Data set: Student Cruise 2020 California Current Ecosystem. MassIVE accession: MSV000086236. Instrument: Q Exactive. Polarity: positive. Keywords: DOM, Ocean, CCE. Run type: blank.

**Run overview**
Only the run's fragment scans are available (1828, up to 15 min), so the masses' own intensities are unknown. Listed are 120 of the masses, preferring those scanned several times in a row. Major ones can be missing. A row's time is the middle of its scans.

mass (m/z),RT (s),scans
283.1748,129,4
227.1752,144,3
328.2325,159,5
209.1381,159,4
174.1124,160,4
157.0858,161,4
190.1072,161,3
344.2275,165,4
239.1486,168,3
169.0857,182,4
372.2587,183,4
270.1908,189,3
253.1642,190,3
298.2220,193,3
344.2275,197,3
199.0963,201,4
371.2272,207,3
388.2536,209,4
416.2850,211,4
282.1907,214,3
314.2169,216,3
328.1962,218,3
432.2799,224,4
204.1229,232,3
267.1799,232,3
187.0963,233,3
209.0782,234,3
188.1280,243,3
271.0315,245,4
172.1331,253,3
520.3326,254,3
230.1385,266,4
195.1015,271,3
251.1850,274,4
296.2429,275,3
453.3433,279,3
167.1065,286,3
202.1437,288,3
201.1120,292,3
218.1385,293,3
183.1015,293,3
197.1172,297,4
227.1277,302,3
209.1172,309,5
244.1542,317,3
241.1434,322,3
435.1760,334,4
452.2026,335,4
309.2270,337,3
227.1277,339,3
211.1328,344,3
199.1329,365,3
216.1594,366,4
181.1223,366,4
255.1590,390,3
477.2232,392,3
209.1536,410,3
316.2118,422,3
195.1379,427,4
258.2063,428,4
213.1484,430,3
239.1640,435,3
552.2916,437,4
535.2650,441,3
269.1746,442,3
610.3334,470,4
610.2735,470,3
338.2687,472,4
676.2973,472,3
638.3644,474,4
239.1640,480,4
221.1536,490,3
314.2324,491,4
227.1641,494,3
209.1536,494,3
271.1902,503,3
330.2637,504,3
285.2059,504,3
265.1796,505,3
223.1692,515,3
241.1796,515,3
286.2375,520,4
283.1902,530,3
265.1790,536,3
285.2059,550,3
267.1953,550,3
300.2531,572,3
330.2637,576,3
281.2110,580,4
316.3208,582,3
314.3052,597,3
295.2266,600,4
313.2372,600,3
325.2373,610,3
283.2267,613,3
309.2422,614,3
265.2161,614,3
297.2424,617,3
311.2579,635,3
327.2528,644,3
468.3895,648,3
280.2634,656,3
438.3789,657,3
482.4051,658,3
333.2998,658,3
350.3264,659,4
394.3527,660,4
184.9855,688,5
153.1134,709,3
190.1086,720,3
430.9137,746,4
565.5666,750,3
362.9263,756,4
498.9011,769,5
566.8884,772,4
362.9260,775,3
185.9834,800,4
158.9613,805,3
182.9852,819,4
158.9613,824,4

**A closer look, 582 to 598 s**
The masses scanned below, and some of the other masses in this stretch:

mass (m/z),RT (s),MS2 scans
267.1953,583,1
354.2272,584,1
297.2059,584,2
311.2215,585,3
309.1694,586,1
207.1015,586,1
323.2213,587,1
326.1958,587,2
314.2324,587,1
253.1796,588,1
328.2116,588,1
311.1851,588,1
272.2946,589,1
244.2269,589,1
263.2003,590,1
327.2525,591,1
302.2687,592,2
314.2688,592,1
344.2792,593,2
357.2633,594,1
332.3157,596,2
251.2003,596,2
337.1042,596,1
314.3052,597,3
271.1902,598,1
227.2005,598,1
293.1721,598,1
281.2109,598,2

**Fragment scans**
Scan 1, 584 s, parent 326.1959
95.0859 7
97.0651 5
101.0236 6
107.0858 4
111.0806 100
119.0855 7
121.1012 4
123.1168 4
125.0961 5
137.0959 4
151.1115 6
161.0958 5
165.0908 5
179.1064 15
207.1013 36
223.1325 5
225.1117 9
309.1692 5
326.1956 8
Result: Likely formula C17H24O5 ([M+NH4]+, ion C17H28NO5+).
Annotated peaks:
95.0859 = C7H11+
97.0651 = C6H9O+
101.0236 = C4H5O3+
107.0858 = C8H11+
111.0806 = C7H11O+
119.0855 = C9H11+
123.1168 = C9H15+
125.0961 = C8H13O+
137.0959 = C9H13O+ (loss of C8H15NO4)
151.1115 = C10H15O+ (loss of C7H13NO4)
161.0958 = C11H13O+ (loss of C6H15NO4)
165.0908 = C10H13O2+ (loss of C7H15NO3)
179.1064 = C11H15O2+ (loss of C6H13NO3)
207.1013 = C12H15O3+ (loss of C5H13NO2)
326.1956 = precursor

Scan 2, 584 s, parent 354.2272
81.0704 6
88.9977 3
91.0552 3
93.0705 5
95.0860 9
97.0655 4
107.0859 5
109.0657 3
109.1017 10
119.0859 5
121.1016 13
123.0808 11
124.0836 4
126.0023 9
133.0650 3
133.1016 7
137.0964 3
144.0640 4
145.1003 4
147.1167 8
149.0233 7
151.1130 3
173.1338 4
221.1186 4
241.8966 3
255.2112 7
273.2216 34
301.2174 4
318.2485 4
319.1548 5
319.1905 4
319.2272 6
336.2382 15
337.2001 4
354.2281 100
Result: Ion formula probably C19H32NO5+. Another ion of the same compound would help confirm this.
Annotated peaks:
81.0704 = C6H9+
91.0552 = C7H7+
93.0705 = C7H9+
95.0860 = C7H11+
97.0655 = C6H9O+
107.0859 = C8H11+
109.0657 = C7H9O+
109.1017 = C8H13+
119.0859 = C9H11+
123.0808 = C8H11O+
133.0650 = C9H9O+
133.1016 = C10H13+
137.0964 = C9H13O+
147.1167 = C11H15+
149.0233 = C8H5O3+
151.1130 = C10H15O+
173.1338 = C13H17+ (loss of C6H15NO5)
221.1186 = C13H17O3+ (loss of C6H15NO2)
319.1905 = C19H27O4+ (loss of H2O + NH3)
354.2281 = precursor

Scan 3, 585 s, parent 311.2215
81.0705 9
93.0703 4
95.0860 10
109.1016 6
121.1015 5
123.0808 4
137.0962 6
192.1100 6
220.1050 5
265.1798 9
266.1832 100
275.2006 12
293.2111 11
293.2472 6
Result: The ion is C18H31O4+. Much of the strong signal is not assigned to this ion.

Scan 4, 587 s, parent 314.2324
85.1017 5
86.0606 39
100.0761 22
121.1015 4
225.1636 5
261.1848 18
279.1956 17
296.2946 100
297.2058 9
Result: Ion formula probably C17H32NO4+.

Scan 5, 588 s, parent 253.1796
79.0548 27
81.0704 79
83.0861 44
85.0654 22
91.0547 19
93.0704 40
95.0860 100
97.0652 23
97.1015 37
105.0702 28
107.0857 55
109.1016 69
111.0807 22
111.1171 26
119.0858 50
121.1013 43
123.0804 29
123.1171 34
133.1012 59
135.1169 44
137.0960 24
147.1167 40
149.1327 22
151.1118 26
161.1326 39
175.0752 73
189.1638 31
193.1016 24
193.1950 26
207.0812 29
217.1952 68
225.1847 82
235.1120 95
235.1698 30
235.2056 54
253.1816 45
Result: The ion is C15H25O3+.
Annotated peaks:
79.0548 = C6H7+ (loss of C9H18O3)
81.0704 = C6H9+ (loss of C9H16O3)
83.0861 = C6H11+ (loss of C9H14O3)
85.0654 = C5H9O+ (loss of C10H16O2)
91.0547 = C7H7+ (loss of C8H18O3)
93.0704 = C7H9+ (loss of C8H16O3)
95.0860 = C7H11+ (loss of C8H14O3)
97.0652 = C6H9O+ (loss of C9H16O2)
97.1015 = C7H13+ (loss of C8H12O3)
105.0702 = C8H9+ (loss of C7H16O3)
107.0857 = C8H11+ (loss of C7H14O3)
109.1016 = C8H13+ (loss of C7H12O3)
111.0807 = C7H11O+ (loss of C8H14O2)
111.1171 = C8H15+ (loss of C7H10O3)
119.0858 = C9H11+ (loss of C6H14O3)
123.0804 = C8H11O+ (loss of C7H14O2)
123.1171 = C9H15+ (loss of C6H10O3)
133.1012 = C10H13+ (loss of C5H12O3)
135.1169 = C10H15+ (loss of C5H10O3)
137.0960 = C9H13O+ (loss of C6H12O2)
147.1167 = C11H15+ (loss of C4H10O3)
149.1327 = C11H17+ (loss of C4H8O3)
151.1118 = C10H15O+ (loss of C5H10O2)
161.1326 = C12H17+ (loss of C3H8O3)
189.1638 = C14H21+ (loss of CH2O2 + H2O)
225.1847 = C14H25O2+ (loss of CO)
235.1698 = C15H23O2+ (loss of H2O)
253.1816 = precursor

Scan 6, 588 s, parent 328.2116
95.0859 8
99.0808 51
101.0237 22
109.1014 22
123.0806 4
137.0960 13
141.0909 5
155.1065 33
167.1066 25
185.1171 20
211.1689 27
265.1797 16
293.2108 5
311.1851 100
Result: Likely formula C17H26O5 ([M+NH4]+, ion C17H30NO5+).
Annotated peaks:
95.0859 = C7H11+
99.0808 = C6H11O+
101.0237 = C4H5O3+
109.1014 = C8H13+
123.0806 = C8H11O+
137.0960 = C9H13O+ (loss of C8H17NO4)
141.0909 = C8H13O2+ (loss of C9H17NO3)
155.1065 = C9H15O2+ (loss of C8H15NO3)
167.1066 = C10H15O2+ (loss of C7H15NO3)
185.1171 = C10H17O3+ (loss of C7H13NO2)
211.1689 = C13H23O2+ (loss of C4H7NO3)
265.1797 = C16H25O3+ (loss of CH5NO2)

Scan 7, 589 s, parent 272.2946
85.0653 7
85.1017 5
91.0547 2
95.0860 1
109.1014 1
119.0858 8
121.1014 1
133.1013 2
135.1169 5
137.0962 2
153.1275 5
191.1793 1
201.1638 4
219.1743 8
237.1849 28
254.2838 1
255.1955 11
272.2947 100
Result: Low-mass fragments fit 85.1017 C6H13+. Formula: undetermined. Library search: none.

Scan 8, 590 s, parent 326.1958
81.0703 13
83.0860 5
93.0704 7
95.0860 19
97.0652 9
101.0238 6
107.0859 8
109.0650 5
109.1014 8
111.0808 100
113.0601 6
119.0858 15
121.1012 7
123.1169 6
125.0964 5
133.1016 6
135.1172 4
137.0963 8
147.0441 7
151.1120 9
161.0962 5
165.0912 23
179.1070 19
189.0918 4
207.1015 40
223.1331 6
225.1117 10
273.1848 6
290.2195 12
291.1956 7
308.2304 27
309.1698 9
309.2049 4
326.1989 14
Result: Likely formula C17H24O5 ([M+NH4]+, ion C17H28NO5+).
Annotated peaks:
81.0703 = C6H9+
83.0860 = C6H11+
93.0704 = C7H9+
95.0860 = C7H11+
97.0652 = C6H9O+
101.0238 = C4H5O3+
107.0859 = C8H11+
109.0650 = C7H9O+
109.1014 = C8H13+
111.0808 = C7H11O+
113.0601 = C6H9O2+
119.0858 = C9H11+
123.1169 = C9H15+
125.0964 = C8H13O+
133.1016 = C10H13+ (loss of C7H15NO5)
135.1172 = C10H15+ (loss of C7H13NO5)
137.0963 = C9H13O+ (loss of C8H15NO4)
147.0441 = C9H7O2+
151.1120 = C10H15O+ (loss of C7H13NO4)
161.0962 = C11H13O+ (loss of C6H15NO4)
165.0912 = C10H13O2+ (loss of C7H15NO3)
179.1070 = C11H15O2+ (loss of C6H13NO3)
207.1015 = C12H15O3+ (loss of C5H13NO2)
223.1331 = C13H19O3+ (loss of C4H9NO2)
309.1698 = C17H25O5+ (loss of NH3)
326.1989 = precursor

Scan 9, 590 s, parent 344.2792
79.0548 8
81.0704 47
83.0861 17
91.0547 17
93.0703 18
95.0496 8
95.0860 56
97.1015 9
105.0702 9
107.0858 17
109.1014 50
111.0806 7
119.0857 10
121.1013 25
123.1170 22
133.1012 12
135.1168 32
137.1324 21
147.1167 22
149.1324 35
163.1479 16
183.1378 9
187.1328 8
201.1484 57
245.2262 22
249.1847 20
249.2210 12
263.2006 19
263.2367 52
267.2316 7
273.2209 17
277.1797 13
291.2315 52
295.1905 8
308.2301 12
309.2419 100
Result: Likely formula C19H34O4 ([M+NH4]+, ion C19H38NO4+).
Annotated peaks:
79.0548 = C6H7+
81.0704 = C6H9+
83.0861 = C6H11+
91.0547 = C7H7+
93.0703 = C7H9+
95.0496 = C6H7O+
95.0860 = C7H11+
97.1015 = C7H13+
105.0702 = C8H9+
107.0858 = C8H11+
109.1014 = C8H13+
111.0806 = C7H11O+
119.0857 = C9H11+
123.1170 = C9H15+
133.1012 = C10H13+
135.1168 = C10H15+
137.1324 = C10H17+
147.1167 = C11H15+
149.1324 = C11H17+
163.1479 = C12H19+
183.1378 = C11H19O2+ (loss of C8H19NO2)
187.1328 = C10H19O3+ (loss of C9H19NO)
201.1484 = C11H21O3+ (loss of C8H17NO)
245.2262 = C18H29+
249.1847 = C16H25O2+
249.2210 = C17H29O+
263.2006 = C17H27O2+
263.2367 = C18H31O+
267.2316 = C17H31O2+ (loss of C2H7NO2)

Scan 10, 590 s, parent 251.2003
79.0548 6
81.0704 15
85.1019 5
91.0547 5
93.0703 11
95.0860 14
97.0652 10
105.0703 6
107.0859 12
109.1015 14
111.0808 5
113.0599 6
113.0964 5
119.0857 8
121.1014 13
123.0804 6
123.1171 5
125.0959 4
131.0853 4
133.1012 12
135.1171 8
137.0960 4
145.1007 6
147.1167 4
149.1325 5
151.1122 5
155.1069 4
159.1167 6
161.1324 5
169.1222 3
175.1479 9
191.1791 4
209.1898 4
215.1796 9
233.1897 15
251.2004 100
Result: The ion is C16H27O2+.
Annotated peaks:
79.0548 = C6H7+ (loss of C10H20O2)
81.0704 = C6H9+ (loss of C10H18O2)
85.1019 = C6H13+ (loss of C10H14O2)
91.0547 = C7H7+ (loss of C9H20O2)
93.0703 = C7H9+ (loss of C9H18O2)
95.0860 = C7H11+ (loss of C9H16O2)
97.0652 = C6H9O+ (loss of C10H18O)
105.0703 = C8H9+ (loss of C8H18O2)
107.0859 = C8H11+ (loss of C8H16O2)
109.1015 = C8H13+ (loss of C8H14O2)
111.0808 = C7H11O+ (loss of C9H16O)
113.0599 = C6H9O2+ (loss of C10H18)
113.0964 = C7H13O+ (loss of C9H14O)
119.0857 = C9H11+ (loss of C7H16O2)
123.0804 = C8H11O+ (loss of C8H16O)
123.1171 = C9H15+ (loss of C7H12O2)
125.0959 = C8H13O+ (loss of C8H14O)
131.0853 = C10H11+
133.1012 = C10H13+ (loss of C6H14O2)
135.1171 = C10H15+ (loss of C6H12O2)
137.0960 = C9H13O+ (loss of C7H14O)
147.1167 = C11H15+ (loss of C5H12O2)
149.1325 = C11H17+ (loss of C5H10O2)
151.1122 = C10H15O+ (loss of C6H12O)
155.1069 = C9H15O2+ (loss of C7H12)
161.1324 = C12H17+ (loss of C4H10O2)
169.1222 = C10H17O2+ (loss of C6H10)
175.1479 = C13H19+ (loss of C3H8O2)
191.1791 = C14H23+ (loss of C2H4O2)
209.1898 = C14H25O+ (loss of C2H2O)
215.1796 = C16H23+ (loss of 2 H2O)
233.1897 = C16H25O+ (loss of H2O)
251.2004 = precursor

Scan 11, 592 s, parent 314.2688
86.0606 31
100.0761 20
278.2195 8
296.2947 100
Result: Ion formula probably C18H36NO3+. Another ion of the same compound would help confirm this. Much of the strong signal is not assigned to this ion.

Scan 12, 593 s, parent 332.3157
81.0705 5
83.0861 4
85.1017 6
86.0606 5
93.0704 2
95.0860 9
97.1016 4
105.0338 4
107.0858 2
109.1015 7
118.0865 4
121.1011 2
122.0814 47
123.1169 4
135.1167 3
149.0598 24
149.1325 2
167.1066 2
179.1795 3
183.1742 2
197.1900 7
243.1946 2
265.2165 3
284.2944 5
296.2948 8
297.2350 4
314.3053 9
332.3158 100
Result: The ion is C19H42NO3+. Another ion of the same compound would help confirm this.
Annotated peaks:
81.0705 = C6H9+
83.0861 = C6H11+
85.1017 = C6H13+
86.0606 = C4H8NO+
93.0704 = C7H9+
95.0860 = C7H11+
97.1016 = C7H13+
107.0858 = C8H11+
109.1015 = C8H13+
118.0865 = C5H12NO2+
122.0814 = C4H12NO3+
123.1169 = C9H15+
135.1167 = C10H15+
149.1325 = C11H17+
179.1795 = C13H23+
296.2948 = C19H38NO+ (loss of 2 H2O)
314.3053 = C19H40NO2+ (loss of H2O)
332.3158 = precursor

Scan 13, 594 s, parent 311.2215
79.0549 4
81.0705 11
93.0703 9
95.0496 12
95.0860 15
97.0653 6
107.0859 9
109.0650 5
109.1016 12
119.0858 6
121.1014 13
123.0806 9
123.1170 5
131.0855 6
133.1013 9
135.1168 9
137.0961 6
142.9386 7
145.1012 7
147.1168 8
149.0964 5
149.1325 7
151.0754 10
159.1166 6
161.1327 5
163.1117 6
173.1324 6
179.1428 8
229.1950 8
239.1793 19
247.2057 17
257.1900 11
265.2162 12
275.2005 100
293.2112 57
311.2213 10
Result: The ion is C18H31O4+. Likely class: Fatty Acyls.
Annotated peaks:
79.0549 = C6H7+
81.0705 = C6H9+
93.0703 = C7H9+
95.0496 = C6H7O+
95.0860 = C7H11+
97.0653 = C6H9O+
107.0859 = C8H11+
109.0650 = C7H9O+
109.1016 = C8H13+
119.0858 = C9H11+ (loss of C9H20O4)
123.0806 = C8H11O+ (loss of C10H20O3)
123.1170 = C9H15+ (loss of C9H16O4)
131.0855 = C10H11+
133.1013 = C10H13+ (loss of C8H18O4)
135.1168 = C10H15+ (loss of C8H16O4)
137.0961 = C9H13O+ (loss of C9H18O3)
145.1012 = C11H13+
147.1168 = C11H15+ (loss of C7H16O4)
149.0964 = C10H13O+ (loss of C8H18O3)
149.1325 = C11H17+ (loss of C7H14O4)
151.0754 = C9H11O2+ (loss of C9H20O2)
159.1166 = C12H15+
161.1327 = C12H17+ (loss of C6H14O4)
163.1117 = C11H15O+ (loss of C7H16O3)
179.1428 = C12H19O+ (loss of C6H12O3)
229.1950 = C17H25+
239.1793 = C18H23+
247.2057 = C17H27O+ (loss of CH2O2 + H2O)
257.1900 = C18H25O+ (loss of 3 H2O)
265.2162 = C17H29O2+ (loss of CH2O2)
275.2005 = C18H27O2+ (loss of 2 H2O)
293.2112 = C18H29O3+ (loss of H2O)
311.2213 = precursor

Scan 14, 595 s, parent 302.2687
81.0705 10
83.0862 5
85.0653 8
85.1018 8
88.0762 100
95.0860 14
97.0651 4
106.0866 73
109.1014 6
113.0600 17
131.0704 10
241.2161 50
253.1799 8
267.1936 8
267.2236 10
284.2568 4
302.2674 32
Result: Likely formula C17H35NO3 ([M+H]+, ion C17H36NO3+). Likely class: Fatty Acyls.
Candidates for C17H35NO3 [M+H]+, with the chance of each:
0.48 N,N-bis(2-hydroxyethyl)tridecanamide, CCCCCCCCCCCCC(=O)N(CCO)CCO
0.06 2-(2-hydroxyethylamino)ethyl tridecanoate, CCCCCCCCCCCCC(=O)OCCNCCO
0.46 other
Annotated peaks:
81.0705 = C6H9+
83.0862 = C6H11+
85.0653 = C5H9O+
85.1018 = C6H13+
88.0762 = C4H10NO+
95.0860 = C7H11+
97.0651 = C6H9O+
106.0866 = C4H12NO2+ (loss of C13H24O)
109.1014 = C8H13+
113.0600 = C6H9O2+
131.0704 = C6H11O3+ (loss of C11H25N)
241.2161 = C15H29O2+ (loss of C2H7NO)
302.2674 = precursor

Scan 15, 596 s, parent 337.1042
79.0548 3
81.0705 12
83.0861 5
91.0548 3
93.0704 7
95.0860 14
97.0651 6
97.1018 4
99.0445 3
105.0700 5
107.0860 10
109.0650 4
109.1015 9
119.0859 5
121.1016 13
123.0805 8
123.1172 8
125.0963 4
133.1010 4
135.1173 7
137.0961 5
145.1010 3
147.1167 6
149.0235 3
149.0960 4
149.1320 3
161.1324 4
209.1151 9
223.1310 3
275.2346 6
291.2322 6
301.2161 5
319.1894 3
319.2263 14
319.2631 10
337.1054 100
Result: Ion formula probably C18H18NaO5+.
Annotated peaks:
79.0548 = C6H7+
81.0705 = C6H9+
83.0861 = C6H11+
91.0548 = C7H7+
93.0704 = C7H9+
95.0860 = C7H11+
97.0651 = C6H9O+
97.1018 = C7H13+
99.0445 = C5H7O2+
105.0700 = C8H9+
107.0860 = C8H11+
109.0650 = C7H9O+
109.1015 = C8H13+
119.0859 = C9H11+
123.0805 = C8H11O+
125.0963 = C8H13O+
133.1010 = C10H13+
135.1173 = C10H15+
137.0961 = C9H13O+
145.1010 = C11H13+ (loss of C7H5NaO5)
147.1167 = C11H15+ (loss of C7H3NaO5)
149.0235 = C8H5O3+ (loss of C10H13NaO2)
149.0960 = C10H13O+ (loss of C8H5NaO4)
337.1054 = precursor

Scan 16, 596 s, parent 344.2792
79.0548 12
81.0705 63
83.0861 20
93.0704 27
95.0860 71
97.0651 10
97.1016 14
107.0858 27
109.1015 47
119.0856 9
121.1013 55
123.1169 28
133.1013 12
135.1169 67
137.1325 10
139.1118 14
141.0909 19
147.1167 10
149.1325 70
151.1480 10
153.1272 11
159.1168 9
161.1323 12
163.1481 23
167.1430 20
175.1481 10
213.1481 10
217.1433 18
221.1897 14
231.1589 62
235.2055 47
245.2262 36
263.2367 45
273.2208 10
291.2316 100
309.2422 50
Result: Likely formula C19H34O4 ([M+NH4]+, ion C19H38NO4+).
Annotated peaks:
79.0548 = C6H7+
81.0705 = C6H9+
83.0861 = C6H11+
93.0704 = C7H9+
95.0860 = C7H11+
97.0651 = C6H9O+
97.1016 = C7H13+
107.0858 = C8H11+
109.1015 = C8H13+
119.0856 = C9H11+
123.1169 = C9H15+
133.1013 = C10H13+
135.1169 = C10H15+
137.1325 = C10H17+
139.1118 = C9H15O+
141.0909 = C8H13O2+
147.1167 = C11H15+
149.1325 = C11H17+
151.1480 = C11H19+ (loss of C8H19NO4)
153.1272 = C10H17O+ (loss of C9H21NO3)
159.1168 = C12H15+
161.1323 = C12H17+
163.1481 = C12H19+
167.1430 = C11H19O+ (loss of C8H19NO3)
175.1481 = C13H19+
217.1433 = C11H21O4+ (loss of C8H17N)
231.1589 = C12H23O4+ (loss of C7H15N)
235.2055 = C16H27O+
245.2262 = C18H29+
263.2367 = C18H31O+

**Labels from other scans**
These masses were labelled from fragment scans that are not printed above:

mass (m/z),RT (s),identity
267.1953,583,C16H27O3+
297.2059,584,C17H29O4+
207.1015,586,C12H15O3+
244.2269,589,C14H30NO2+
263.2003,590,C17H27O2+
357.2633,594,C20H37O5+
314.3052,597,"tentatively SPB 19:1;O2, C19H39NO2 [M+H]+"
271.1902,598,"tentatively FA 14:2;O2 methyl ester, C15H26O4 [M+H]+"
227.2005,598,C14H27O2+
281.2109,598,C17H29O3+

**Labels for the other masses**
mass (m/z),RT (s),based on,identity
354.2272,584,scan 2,tentatively C19H32NO5+
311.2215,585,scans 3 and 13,probably C18H31O4+ (the spectrum may be mixed)
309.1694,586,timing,probably [M+H]+ of the molecule that gives 326.1958 (C17H24O5)
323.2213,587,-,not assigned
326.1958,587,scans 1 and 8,probably C17H24O5 [M+NH4]+
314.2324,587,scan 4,tentatively C17H32NO4+
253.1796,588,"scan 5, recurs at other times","C15H25O3+ (perhaps background, or a peak's tail)"
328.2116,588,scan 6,probably C17H26O5 [M+NH4]+
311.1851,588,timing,probably [M+H]+ of the molecule that gives 328.2116 (C17H26O5)
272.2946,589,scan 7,not assigned
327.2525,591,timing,probably [M+H]+ of the molecule that gives 344.2792 (C19H34O4)
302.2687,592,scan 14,probably C17H35NO3 [M+H]+
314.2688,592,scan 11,tentatively C18H36NO3+ (the spectrum may be mixed)
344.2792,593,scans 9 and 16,probably C19H34O4 [M+NH4]+
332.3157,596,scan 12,probably C19H42NO3+
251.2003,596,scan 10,C16H27O2+
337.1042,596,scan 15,tentatively C18H18NaO5+
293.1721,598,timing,probably [M+Na]+ of the molecule that gives 271.1902 (tentatively FA 14:2;O2 methyl ester)

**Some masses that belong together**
- At 587 s, 2 masses probably come from one molecule, C17H24O5: 326.1958 [M+NH4]+ and 309.1694 [M+H]+.
- At 588 s, 2 masses probably come from one molecule, C17H26O5: 328.2116 [M+NH4]+ and 311.1851 [M+H]+.
- At 593 s, 2 masses probably come from one molecule, C19H34O4: 344.2792 [M+NH4]+ and 327.2525 [M+H]+.
- At 598 s, 2 masses probably come from one molecule, tentatively FA 14:2;O2 methyl ester (C15H26O4): 271.1902 [M+H]+ and 293.1721 [M+Na]+.